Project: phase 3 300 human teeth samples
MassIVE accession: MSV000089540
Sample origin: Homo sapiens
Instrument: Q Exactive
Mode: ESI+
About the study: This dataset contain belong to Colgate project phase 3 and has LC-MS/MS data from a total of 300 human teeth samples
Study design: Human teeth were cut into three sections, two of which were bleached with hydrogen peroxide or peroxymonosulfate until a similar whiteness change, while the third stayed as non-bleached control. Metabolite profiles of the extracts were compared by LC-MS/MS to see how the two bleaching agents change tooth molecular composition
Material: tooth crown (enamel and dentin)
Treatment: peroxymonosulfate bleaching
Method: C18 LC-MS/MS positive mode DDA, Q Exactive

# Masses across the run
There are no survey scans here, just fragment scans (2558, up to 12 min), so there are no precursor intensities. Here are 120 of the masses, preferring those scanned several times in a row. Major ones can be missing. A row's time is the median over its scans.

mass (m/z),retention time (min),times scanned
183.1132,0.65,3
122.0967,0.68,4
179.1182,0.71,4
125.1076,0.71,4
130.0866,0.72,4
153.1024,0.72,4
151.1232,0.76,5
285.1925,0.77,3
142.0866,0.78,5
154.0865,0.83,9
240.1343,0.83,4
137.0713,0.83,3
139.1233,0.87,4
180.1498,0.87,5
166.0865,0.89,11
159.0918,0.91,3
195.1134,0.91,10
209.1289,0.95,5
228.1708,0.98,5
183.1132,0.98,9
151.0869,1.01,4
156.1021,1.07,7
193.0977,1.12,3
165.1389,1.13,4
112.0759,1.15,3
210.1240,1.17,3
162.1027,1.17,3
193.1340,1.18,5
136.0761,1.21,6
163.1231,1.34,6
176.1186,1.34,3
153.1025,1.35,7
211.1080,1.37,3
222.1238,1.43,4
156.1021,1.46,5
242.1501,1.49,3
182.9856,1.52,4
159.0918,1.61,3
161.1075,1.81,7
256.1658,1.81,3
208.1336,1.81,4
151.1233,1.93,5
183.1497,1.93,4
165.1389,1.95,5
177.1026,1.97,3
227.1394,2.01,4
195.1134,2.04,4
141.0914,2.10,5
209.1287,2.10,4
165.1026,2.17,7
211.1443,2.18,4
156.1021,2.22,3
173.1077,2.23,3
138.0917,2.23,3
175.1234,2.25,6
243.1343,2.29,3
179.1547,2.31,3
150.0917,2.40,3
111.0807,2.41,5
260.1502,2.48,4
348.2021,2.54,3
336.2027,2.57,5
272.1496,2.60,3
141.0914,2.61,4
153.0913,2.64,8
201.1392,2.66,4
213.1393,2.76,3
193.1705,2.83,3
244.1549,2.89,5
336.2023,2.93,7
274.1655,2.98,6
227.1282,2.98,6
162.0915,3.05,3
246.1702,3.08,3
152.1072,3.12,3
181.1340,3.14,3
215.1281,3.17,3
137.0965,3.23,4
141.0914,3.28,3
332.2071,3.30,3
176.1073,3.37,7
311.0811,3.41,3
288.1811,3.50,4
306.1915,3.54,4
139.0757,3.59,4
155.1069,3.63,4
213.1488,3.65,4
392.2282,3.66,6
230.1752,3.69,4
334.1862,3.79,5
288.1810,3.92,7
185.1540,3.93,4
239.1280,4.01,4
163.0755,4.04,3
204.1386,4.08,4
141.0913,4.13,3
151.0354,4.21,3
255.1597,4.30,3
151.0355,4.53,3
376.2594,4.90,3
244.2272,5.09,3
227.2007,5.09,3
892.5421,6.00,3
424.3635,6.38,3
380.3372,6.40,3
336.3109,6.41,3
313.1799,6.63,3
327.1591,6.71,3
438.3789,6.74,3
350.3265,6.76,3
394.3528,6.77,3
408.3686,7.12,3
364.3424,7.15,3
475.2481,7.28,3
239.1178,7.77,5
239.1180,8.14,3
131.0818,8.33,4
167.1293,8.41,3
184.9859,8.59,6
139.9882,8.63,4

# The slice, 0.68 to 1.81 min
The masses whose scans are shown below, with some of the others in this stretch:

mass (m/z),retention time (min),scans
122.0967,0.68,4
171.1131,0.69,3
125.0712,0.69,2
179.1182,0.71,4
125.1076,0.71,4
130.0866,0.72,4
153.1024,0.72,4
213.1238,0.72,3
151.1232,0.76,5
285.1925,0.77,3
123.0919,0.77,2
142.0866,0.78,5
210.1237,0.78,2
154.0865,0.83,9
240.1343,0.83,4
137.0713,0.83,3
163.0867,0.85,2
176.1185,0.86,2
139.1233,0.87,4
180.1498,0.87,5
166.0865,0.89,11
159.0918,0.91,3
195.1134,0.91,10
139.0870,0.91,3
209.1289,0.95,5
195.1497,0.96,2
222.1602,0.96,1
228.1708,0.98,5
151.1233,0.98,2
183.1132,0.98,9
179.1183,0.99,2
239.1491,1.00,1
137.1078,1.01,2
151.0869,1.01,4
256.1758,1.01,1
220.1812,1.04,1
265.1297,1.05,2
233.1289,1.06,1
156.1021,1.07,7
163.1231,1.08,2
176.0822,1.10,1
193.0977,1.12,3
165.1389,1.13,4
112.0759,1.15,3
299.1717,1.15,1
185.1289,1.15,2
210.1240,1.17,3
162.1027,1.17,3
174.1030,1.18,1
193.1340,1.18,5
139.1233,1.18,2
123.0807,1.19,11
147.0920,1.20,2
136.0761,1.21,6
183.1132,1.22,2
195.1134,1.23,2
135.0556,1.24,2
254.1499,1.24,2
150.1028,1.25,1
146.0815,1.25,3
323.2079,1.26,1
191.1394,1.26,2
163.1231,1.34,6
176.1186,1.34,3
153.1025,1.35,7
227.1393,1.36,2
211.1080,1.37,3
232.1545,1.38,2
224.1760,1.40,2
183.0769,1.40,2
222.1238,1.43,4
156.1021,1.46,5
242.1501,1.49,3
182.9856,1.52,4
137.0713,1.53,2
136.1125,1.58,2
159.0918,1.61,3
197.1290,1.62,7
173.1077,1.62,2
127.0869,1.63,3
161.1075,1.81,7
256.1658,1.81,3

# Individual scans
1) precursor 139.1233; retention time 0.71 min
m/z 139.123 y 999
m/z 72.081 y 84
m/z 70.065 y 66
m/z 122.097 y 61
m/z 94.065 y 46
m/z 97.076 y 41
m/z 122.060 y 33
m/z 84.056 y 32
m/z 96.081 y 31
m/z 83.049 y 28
The ion is C8H15N2+. (p = 1.00).
Peaks: 70.065: C4H8N+; 72.081: C4H10N+; 94.065: C6H8N+; 96.081: C6H10N+; 97.076: C5H9N2+; 122.097: C8H12N+; 139.123: precursor

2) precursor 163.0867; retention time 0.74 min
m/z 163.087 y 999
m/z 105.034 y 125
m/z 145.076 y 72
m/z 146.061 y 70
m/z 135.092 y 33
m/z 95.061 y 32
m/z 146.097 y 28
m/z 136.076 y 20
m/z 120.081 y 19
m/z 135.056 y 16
The ion is C9H11N2O+. (p = 0.99).
Peaks: 95.061: C5H7N2+; 105.034: C7H5O+; 120.081: C8H10N+; 135.056: C7H7N2O+; 135.092: C8H11N2+; 136.076: C8H10NO+; 145.076: C9H9N2+; 146.061: C9H8NO+; 163.087: precursor

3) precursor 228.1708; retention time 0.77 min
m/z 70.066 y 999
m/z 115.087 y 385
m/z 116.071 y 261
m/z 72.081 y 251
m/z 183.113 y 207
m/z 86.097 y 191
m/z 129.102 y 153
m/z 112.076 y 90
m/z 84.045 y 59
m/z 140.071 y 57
The ion is C11H22N3O2+. (p = 0.97).
Peaks: 70.066: C4H8N+; 72.081: C4H10N+; 84.045: C4H6NO+; 86.097: C5H12N+; 112.076: C6H10NO+; 115.087: C5H11N2O+; 116.071: C5H10NO2+; 129.102: C6H13N2O+; 140.071: C7H10NO2+; 183.113: C9H15N2O2+

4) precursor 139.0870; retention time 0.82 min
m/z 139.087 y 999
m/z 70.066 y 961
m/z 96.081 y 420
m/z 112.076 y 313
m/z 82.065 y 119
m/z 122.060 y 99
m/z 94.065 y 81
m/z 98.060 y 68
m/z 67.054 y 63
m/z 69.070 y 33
The ion is C7H11N2O+. (p = 0.98).
Peaks: 67.054: C5H7+; 70.066: C4H8N+; 82.065: C5H8N+; 94.065: C6H8N+; 96.081: C6H10N+; 98.060: C5H8NO+; 112.076: C6H10NO+; 122.060: C7H8NO+; 139.087: precursor

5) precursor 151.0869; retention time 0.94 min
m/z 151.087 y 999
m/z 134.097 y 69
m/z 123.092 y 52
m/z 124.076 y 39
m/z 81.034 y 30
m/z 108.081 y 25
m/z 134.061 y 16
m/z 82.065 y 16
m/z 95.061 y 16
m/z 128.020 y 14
C8H11N2O+; most likely C8H10N2O as [M+H]+. No structure assigned. (p = 0.85).
Peaks: 81.034: C5H5O+; 82.065: C5H8N+; 95.061: C5H7N2+; 108.081: C7H10N+; 124.076: C7H10NO+; 134.061: C8H8NO+; 151.087: precursor

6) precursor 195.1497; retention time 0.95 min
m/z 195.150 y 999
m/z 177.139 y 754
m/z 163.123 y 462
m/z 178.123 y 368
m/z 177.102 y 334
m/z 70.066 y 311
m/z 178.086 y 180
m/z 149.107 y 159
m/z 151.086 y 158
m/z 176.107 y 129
Ion formula probably C11H19N2O+. (p = 0.88).
Peaks: 70.066: C4H8N+; 149.107: C9H13N2+; 151.086: C8H11N2O+; 163.123: C10H15N2+; 177.139: C11H17N2+; 178.123: C11H16NO+; 195.150: precursor

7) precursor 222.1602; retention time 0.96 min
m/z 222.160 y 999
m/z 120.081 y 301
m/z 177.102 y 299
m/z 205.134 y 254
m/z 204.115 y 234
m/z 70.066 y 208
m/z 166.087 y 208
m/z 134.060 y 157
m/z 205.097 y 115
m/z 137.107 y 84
Ion formula probably C12H20N3O+. (p = 0.83).
Peaks: 70.066: C4H8N+; 120.081: C8H10N+; 134.060: C8H8NO+; 137.107: C8H13N2+; 177.102: C10H13N2O+; 205.134: C12H17N2O+; 222.160: precursor

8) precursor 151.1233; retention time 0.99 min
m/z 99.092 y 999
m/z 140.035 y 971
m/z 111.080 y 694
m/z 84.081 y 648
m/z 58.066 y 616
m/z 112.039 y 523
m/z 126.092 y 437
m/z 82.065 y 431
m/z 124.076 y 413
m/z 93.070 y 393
The ion is C9H15N2+. Much of the strong signal is not assigned to this ion.

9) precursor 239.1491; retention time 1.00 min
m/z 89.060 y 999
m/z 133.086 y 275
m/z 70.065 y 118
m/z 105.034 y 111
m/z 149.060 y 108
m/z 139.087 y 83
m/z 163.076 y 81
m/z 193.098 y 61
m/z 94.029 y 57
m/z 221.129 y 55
Low-mass fragments fit 139.087 C7H11N2O+, 133.086 C6H13O3+, 94.029 C5H4NO+, 89.060 C4H9O2+, 70.065 C4H8N+. Possible markers: 133.086 (polyethylene glycol unit), 89.060 (polyethylene glycol unit). No confident formula. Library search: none.

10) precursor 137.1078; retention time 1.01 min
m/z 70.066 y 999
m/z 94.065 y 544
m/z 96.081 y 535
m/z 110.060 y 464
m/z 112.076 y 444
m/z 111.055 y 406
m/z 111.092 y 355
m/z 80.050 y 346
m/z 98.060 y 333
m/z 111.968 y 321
Ion formula probably C8H13N2+. (p = 0.66).
Ranked candidates for C8H12N2 [M+H]+: 2,3,5,6-Tetramethylpyrazine, Cc1nc(C)c(C)nc1C, p=9%; 3-(1,2,3,4-tetrahydropyridin-6-yl)prop-1-en-1-imine, N=C=CCC1=CCCCN1, p=3%; not listed, p=88%
Peaks: 70.066: C4H8N+; 80.050: C5H6N+; 94.065: C6H8N+; 96.081: C6H10N+; 111.092: C6H11N2+

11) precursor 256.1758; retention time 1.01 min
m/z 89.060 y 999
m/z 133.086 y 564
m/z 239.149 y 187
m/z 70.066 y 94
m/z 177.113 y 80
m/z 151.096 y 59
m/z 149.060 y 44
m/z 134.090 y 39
Tentatively pentaethylene glycol, OCCOCCOCCOCCOCCO (C10H22O6, [M+NH4]+). (p = 0.57). Likely class: Organooxygen compounds.
Ranked candidates for C10H22O6 [M+NH4]+: pentaethylene glycol, OCCOCCOCCOCCOCCO, p=57%; not listed, p=43%
Peaks: 89.060: C4H9O2+; 133.086: C6H13O3+; 151.096: C6H15O4+; 177.113: C8H17O4+; 239.149: C10H23O6+

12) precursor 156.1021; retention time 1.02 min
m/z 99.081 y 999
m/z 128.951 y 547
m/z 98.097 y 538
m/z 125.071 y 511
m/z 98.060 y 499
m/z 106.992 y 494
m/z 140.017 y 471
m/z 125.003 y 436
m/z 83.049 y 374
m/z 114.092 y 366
C8H14NO2+; most likely C8H13NO2 as [M+H]+. No structure assigned. (p = 0.84).
Peaks: 83.049: C5H7O+; 98.060: C5H8NO+; 98.097: C6H12N+; 99.081: C6H11O+; 114.092: C6H12NO+

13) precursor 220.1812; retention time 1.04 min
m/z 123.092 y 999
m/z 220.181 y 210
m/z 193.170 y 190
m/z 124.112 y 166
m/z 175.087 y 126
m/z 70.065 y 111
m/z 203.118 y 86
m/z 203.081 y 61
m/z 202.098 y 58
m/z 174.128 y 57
Ion formula probably C13H22N3+. (p = 0.81).
Peaks: 70.065: C4H8N+; 124.112: C8H14N+; 174.128: C12H16N+; 193.170: C12H21N2+; 220.181: precursor

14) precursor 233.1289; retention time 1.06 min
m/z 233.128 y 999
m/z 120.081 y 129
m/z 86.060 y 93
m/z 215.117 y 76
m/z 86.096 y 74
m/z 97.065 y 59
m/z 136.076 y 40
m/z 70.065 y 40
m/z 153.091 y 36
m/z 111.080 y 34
Ion formula probably C13H17N2O2+. (p = 0.83).
Peaks: 70.065: C4H8N+; 86.060: C4H8NO+; 86.096: C5H12N+; 97.065: C6H9O+; 111.080: C7H11O+; 120.081: C8H10N+; 136.076: C8H10NO+; 153.091: C9H13O2+; 233.128: precursor

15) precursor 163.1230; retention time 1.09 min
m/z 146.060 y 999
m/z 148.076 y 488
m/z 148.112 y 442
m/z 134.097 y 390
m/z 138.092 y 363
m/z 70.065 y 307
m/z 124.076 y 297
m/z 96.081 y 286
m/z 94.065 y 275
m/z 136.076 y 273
The ion is C10H15N2+. Much of the strong signal is not assigned to this ion.

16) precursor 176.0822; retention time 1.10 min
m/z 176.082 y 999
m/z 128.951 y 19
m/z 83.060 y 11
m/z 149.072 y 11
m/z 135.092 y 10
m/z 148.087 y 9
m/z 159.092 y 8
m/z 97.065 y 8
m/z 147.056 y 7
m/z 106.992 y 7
Ion formula probably C9H10N3O+. This scan alone may not settle the call.

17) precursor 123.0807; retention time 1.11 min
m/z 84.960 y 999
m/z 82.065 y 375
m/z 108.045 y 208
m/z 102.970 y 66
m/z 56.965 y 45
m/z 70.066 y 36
Ion formula probably C8H11O+. This scan alone may not settle the call. Much of the strong signal is not assigned to this ion.

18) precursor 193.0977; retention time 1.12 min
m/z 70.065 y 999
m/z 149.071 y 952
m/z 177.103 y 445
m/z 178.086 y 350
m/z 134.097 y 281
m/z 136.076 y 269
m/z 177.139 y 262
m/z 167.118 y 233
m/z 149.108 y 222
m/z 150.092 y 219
Ion formula probably C10H13N2O2+. This scan alone may not settle the call. (p = 0.84).
Ranked candidates: O=C1C2CCCN2C(=O)C2=CCCN12 as [M+H]+ (in silico), p=9%; Pelopurin A, O=C1C2CCCN2C(=O)C2(O)CCCN12 as [M+H-H2O]+, p=3%; not listed, p=88%
Peaks: 70.065: C4H8N+; 134.097: C9H12N+; 136.076: C8H10NO+; 149.071: C8H9N2O+; 149.108: C9H13N2+; 150.092: C9H12NO+

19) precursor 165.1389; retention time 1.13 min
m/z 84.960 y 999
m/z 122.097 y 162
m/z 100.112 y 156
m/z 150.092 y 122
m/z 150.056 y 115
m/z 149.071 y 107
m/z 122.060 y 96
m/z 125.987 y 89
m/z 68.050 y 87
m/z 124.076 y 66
The ion is C10H17N2+. This scan alone may not settle the call. Much of the strong signal is not assigned to this ion.

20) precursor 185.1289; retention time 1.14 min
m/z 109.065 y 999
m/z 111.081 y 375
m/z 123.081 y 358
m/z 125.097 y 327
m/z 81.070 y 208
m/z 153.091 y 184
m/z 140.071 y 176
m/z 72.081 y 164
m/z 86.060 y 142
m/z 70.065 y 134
Ion formula probably C9H17N2O2+. (p = 0.72).
Peaks: 70.065: C4H8N+; 72.081: C4H10N+; 81.070: C6H9+; 86.060: C4H8NO+; 109.065: C7H9O+; 111.081: C7H11O+; 125.097: C8H13O+; 140.071: C7H10NO2+

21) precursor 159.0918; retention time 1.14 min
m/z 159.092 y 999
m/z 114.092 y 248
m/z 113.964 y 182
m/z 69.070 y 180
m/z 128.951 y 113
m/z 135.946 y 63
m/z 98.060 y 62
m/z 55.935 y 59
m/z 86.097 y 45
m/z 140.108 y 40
Ion formula probably C10H11N2+. This scan alone may not settle the call.

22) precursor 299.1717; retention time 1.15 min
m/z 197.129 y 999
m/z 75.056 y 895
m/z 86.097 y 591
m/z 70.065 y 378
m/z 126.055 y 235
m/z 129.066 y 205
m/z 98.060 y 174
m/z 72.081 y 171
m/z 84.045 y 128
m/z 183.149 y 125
C13H23N4O4+; most likely C13H22N4O4 as [M+H]+. No structure assigned. (p = 0.85).
Peaks: 70.065: C4H8N+; 72.081: C4H10N+; 75.056: C2H7N2O+; 84.045: C4H6NO+; 86.097: C5H12N+; 98.060: C5H8NO+; 126.055: C6H8NO2+; 129.066: C5H9N2O2+; 183.149: C10H19N2O+; 197.129: C10H17N2O2+

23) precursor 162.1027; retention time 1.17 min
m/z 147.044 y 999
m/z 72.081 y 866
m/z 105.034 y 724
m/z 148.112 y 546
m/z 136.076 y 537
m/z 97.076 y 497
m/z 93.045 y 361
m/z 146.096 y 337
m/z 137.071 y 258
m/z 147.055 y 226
The ion is C9H12N3+. This scan alone may not settle the call. Much of the strong signal is not assigned to this ion.

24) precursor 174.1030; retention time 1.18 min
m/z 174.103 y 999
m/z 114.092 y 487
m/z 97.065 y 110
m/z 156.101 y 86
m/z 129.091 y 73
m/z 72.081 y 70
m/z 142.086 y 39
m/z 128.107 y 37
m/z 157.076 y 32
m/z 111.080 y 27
Low-mass fragments fit 157.076 C10H9N2+, 111.080 C7H11O+, 97.065 C6H9O+, 72.081 C4H10N+. No confident formula. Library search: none.

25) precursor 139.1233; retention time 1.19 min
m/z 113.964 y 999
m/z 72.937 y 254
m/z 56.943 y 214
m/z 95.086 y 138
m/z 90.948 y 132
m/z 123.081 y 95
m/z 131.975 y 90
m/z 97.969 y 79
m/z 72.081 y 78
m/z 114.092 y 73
The ion is C8H15N2+. This scan alone may not settle the call. Much of the strong signal is not assigned to this ion.

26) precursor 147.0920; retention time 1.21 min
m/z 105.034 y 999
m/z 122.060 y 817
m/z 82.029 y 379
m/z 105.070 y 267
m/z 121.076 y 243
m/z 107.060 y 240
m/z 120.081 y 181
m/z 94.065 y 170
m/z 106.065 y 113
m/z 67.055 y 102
Ion formula probably C9H11N2+. This scan alone may not settle the call. Much of the strong signal is not assigned to this ion.

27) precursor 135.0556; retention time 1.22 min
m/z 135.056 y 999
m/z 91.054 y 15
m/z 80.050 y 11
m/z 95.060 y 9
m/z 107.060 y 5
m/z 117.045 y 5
C7H7N2O+; most likely C7H6N2O as [M+H]+. No structure assigned. (p = 0.89).
Peaks: 80.050: C5H6N+; 107.060: C6H7N2+; 117.045: C7H5N2+; 135.056: precursor

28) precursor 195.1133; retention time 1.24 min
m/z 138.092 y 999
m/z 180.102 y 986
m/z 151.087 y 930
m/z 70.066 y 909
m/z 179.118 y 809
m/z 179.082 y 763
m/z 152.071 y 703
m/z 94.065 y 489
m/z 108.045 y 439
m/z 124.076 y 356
C10H15N2O2+; most likely C10H14N2O2 as [M+H]+. No structure assigned. This scan alone may not settle the call. (p = 0.78).
Ranked candidates for C10H14N2O2 [M+H]+: Laccarin, CC(O)=C1C(O)=NC2C1=NCCC2C, p=8%; O=C1C2CCCN2C(=O)C2CCCN12, p=7%; not listed, p=85%
Peaks: 70.066: C4H8N+; 94.065: C6H8N+; 108.045: C6H6NO+; 124.076: C7H10NO+; 138.092: C8H12NO+; 151.087: C8H11N2O+; 152.071: C8H10NO2+; 179.082: C9H11N2O2+

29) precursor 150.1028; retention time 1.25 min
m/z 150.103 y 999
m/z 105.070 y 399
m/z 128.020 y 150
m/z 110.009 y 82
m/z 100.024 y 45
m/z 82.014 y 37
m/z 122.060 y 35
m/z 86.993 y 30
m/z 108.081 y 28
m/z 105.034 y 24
C8H12N3+; most likely C8H11N3 as [M+H]+. No structure assigned.

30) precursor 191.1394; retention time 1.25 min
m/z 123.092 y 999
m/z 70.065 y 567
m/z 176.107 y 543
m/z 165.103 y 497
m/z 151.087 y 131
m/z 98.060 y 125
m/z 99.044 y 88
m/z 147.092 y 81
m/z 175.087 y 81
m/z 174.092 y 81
Ion formula probably C8H19N2O3+. This scan alone may not settle the call. (p = 0.70).
Peaks: 70.065: C4H8N+; 98.060: C5H8NO+; 99.044: C5H7O2+

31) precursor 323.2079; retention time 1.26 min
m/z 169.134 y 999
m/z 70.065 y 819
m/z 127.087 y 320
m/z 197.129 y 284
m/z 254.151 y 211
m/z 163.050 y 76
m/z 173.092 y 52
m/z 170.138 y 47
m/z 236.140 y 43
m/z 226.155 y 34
C16H27N4O3+; most likely C16H26N4O3 as [M+H]+. No structure assigned. (p = 0.85).
Peaks: 70.065: C4H8N+; 127.087: C6H11N2O+; 163.050: C8H7N2O2+; 169.134: C9H17N2O+; 173.092: C7H13N2O3+; 197.129: C10H17N2O2+; 236.140: C12H18N3O2+; 254.151: C12H20N3O3+

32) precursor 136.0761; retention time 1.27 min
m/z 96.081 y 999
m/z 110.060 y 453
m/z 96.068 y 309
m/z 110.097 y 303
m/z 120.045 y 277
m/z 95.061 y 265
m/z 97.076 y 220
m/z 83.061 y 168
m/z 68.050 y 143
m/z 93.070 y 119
Ion formula probably C8H10NO+. (p = 0.89).
Peaks: 68.050: C4H6N+; 93.070: C7H9+; 110.060: C6H8NO+; 120.045: C7H6NO+

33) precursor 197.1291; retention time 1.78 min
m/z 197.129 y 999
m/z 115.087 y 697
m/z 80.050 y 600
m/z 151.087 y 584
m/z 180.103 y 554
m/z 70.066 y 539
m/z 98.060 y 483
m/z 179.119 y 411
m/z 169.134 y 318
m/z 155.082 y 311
The ion is C10H17N2O2+. (p = 0.97).
Peaks: 70.066: C4H8N+; 80.050: C5H6N+; 98.060: C5H8NO+; 115.087: C5H11N2O+; 151.087: C8H11N2O+; 155.082: C7H11N2O2+; 169.134: C9H17N2O+; 179.119: C10H15N2O+; 180.103: C10H14NO2+; 197.129: precursor

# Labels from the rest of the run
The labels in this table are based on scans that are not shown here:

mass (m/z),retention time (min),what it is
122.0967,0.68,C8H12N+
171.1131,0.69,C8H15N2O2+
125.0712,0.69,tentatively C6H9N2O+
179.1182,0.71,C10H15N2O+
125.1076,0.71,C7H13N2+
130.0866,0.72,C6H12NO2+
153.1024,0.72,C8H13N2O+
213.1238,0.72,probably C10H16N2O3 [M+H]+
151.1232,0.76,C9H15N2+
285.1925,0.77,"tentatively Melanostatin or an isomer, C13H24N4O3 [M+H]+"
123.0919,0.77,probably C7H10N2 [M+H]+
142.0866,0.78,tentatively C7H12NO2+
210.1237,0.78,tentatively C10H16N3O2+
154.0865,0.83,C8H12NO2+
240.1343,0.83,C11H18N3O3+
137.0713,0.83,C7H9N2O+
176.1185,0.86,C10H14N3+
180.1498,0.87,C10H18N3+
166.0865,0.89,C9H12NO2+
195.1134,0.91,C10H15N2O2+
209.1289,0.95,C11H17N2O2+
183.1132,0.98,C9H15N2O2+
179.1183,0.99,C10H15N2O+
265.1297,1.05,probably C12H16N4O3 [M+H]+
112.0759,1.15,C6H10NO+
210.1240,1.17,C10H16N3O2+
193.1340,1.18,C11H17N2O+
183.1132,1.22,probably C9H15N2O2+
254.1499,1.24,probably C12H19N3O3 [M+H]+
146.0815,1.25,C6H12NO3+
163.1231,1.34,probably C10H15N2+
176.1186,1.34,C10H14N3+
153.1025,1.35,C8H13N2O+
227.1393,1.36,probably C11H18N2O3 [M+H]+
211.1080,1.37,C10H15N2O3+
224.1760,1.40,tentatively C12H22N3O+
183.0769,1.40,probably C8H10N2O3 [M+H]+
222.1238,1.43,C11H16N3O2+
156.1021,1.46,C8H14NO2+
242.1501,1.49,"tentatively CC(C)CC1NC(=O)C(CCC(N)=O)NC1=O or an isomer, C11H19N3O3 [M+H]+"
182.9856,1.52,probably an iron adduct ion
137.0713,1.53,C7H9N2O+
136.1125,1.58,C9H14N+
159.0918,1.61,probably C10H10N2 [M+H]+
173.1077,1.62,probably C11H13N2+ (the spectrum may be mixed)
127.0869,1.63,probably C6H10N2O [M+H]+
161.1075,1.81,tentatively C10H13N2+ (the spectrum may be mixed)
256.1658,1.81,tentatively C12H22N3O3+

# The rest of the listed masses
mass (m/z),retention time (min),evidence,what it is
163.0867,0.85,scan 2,C9H11N2O+
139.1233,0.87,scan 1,C8H15N2+
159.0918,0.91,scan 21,tentatively C10H11N2+
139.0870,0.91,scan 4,C7H11N2O+
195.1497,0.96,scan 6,tentatively C11H19N2O+
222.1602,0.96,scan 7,tentatively C12H20N3O+
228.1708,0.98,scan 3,C11H22N3O2+
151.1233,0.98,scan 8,probably C9H15N2+ (the spectrum may be mixed)
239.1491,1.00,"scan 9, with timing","probably [M+H]+ of the molecule that gives 256.1758 (tentatively pentaethylene glycol), usually a lab contaminant"
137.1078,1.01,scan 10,tentatively C8H13N2+
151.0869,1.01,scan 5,probably C8H10N2O [M+H]+
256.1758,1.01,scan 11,"tentatively pentaethylene glycol, C10H22O6 [M+NH4]+, usually a lab contaminant"
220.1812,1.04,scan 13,tentatively C13H22N3+
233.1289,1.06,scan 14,tentatively C13H17N2O2+
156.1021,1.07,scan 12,probably C8H13NO2 [M+H]+
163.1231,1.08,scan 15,probably C10H15N2+ (the spectrum may be mixed)
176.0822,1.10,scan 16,tentatively C9H10N3O+
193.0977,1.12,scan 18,tentatively C10H13N2O2+
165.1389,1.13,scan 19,probably C10H17N2+ (the spectrum may be mixed)
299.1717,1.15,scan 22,probably C13H22N4O4 [M+H]+
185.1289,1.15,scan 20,tentatively C9H17N2O2+
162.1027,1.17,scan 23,probably C9H12N3+ (the spectrum may be mixed)
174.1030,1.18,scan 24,unknown
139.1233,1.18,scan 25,probably C8H15N2+ (the spectrum may be mixed)
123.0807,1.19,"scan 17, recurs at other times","tentatively C8H11O+ (the spectrum may be mixed) (perhaps background, or a peak's tail)"
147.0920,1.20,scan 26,tentatively C9H11N2+ (the spectrum may be mixed)
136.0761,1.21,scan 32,tentatively C8H10NO+
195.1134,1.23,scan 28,probably C10H14N2O2 [M+H]+
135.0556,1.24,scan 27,probably C7H6N2O [M+H]+
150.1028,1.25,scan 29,probably C8H11N3 [M+H]+
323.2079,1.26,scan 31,probably C16H26N4O3 [M+H]+
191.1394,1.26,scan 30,tentatively C8H19N2O3+
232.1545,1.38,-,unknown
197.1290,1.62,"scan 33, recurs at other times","C10H17N2O2+ (perhaps background, or a peak's tail)"

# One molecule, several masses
- At 1.01 min, 2 masses probably come from one molecule, tentatively pentaethylene glycol (C10H22O6), usually a lab contaminant: 256.1758 [M+NH4]+ and 239.1491 [M+H]+.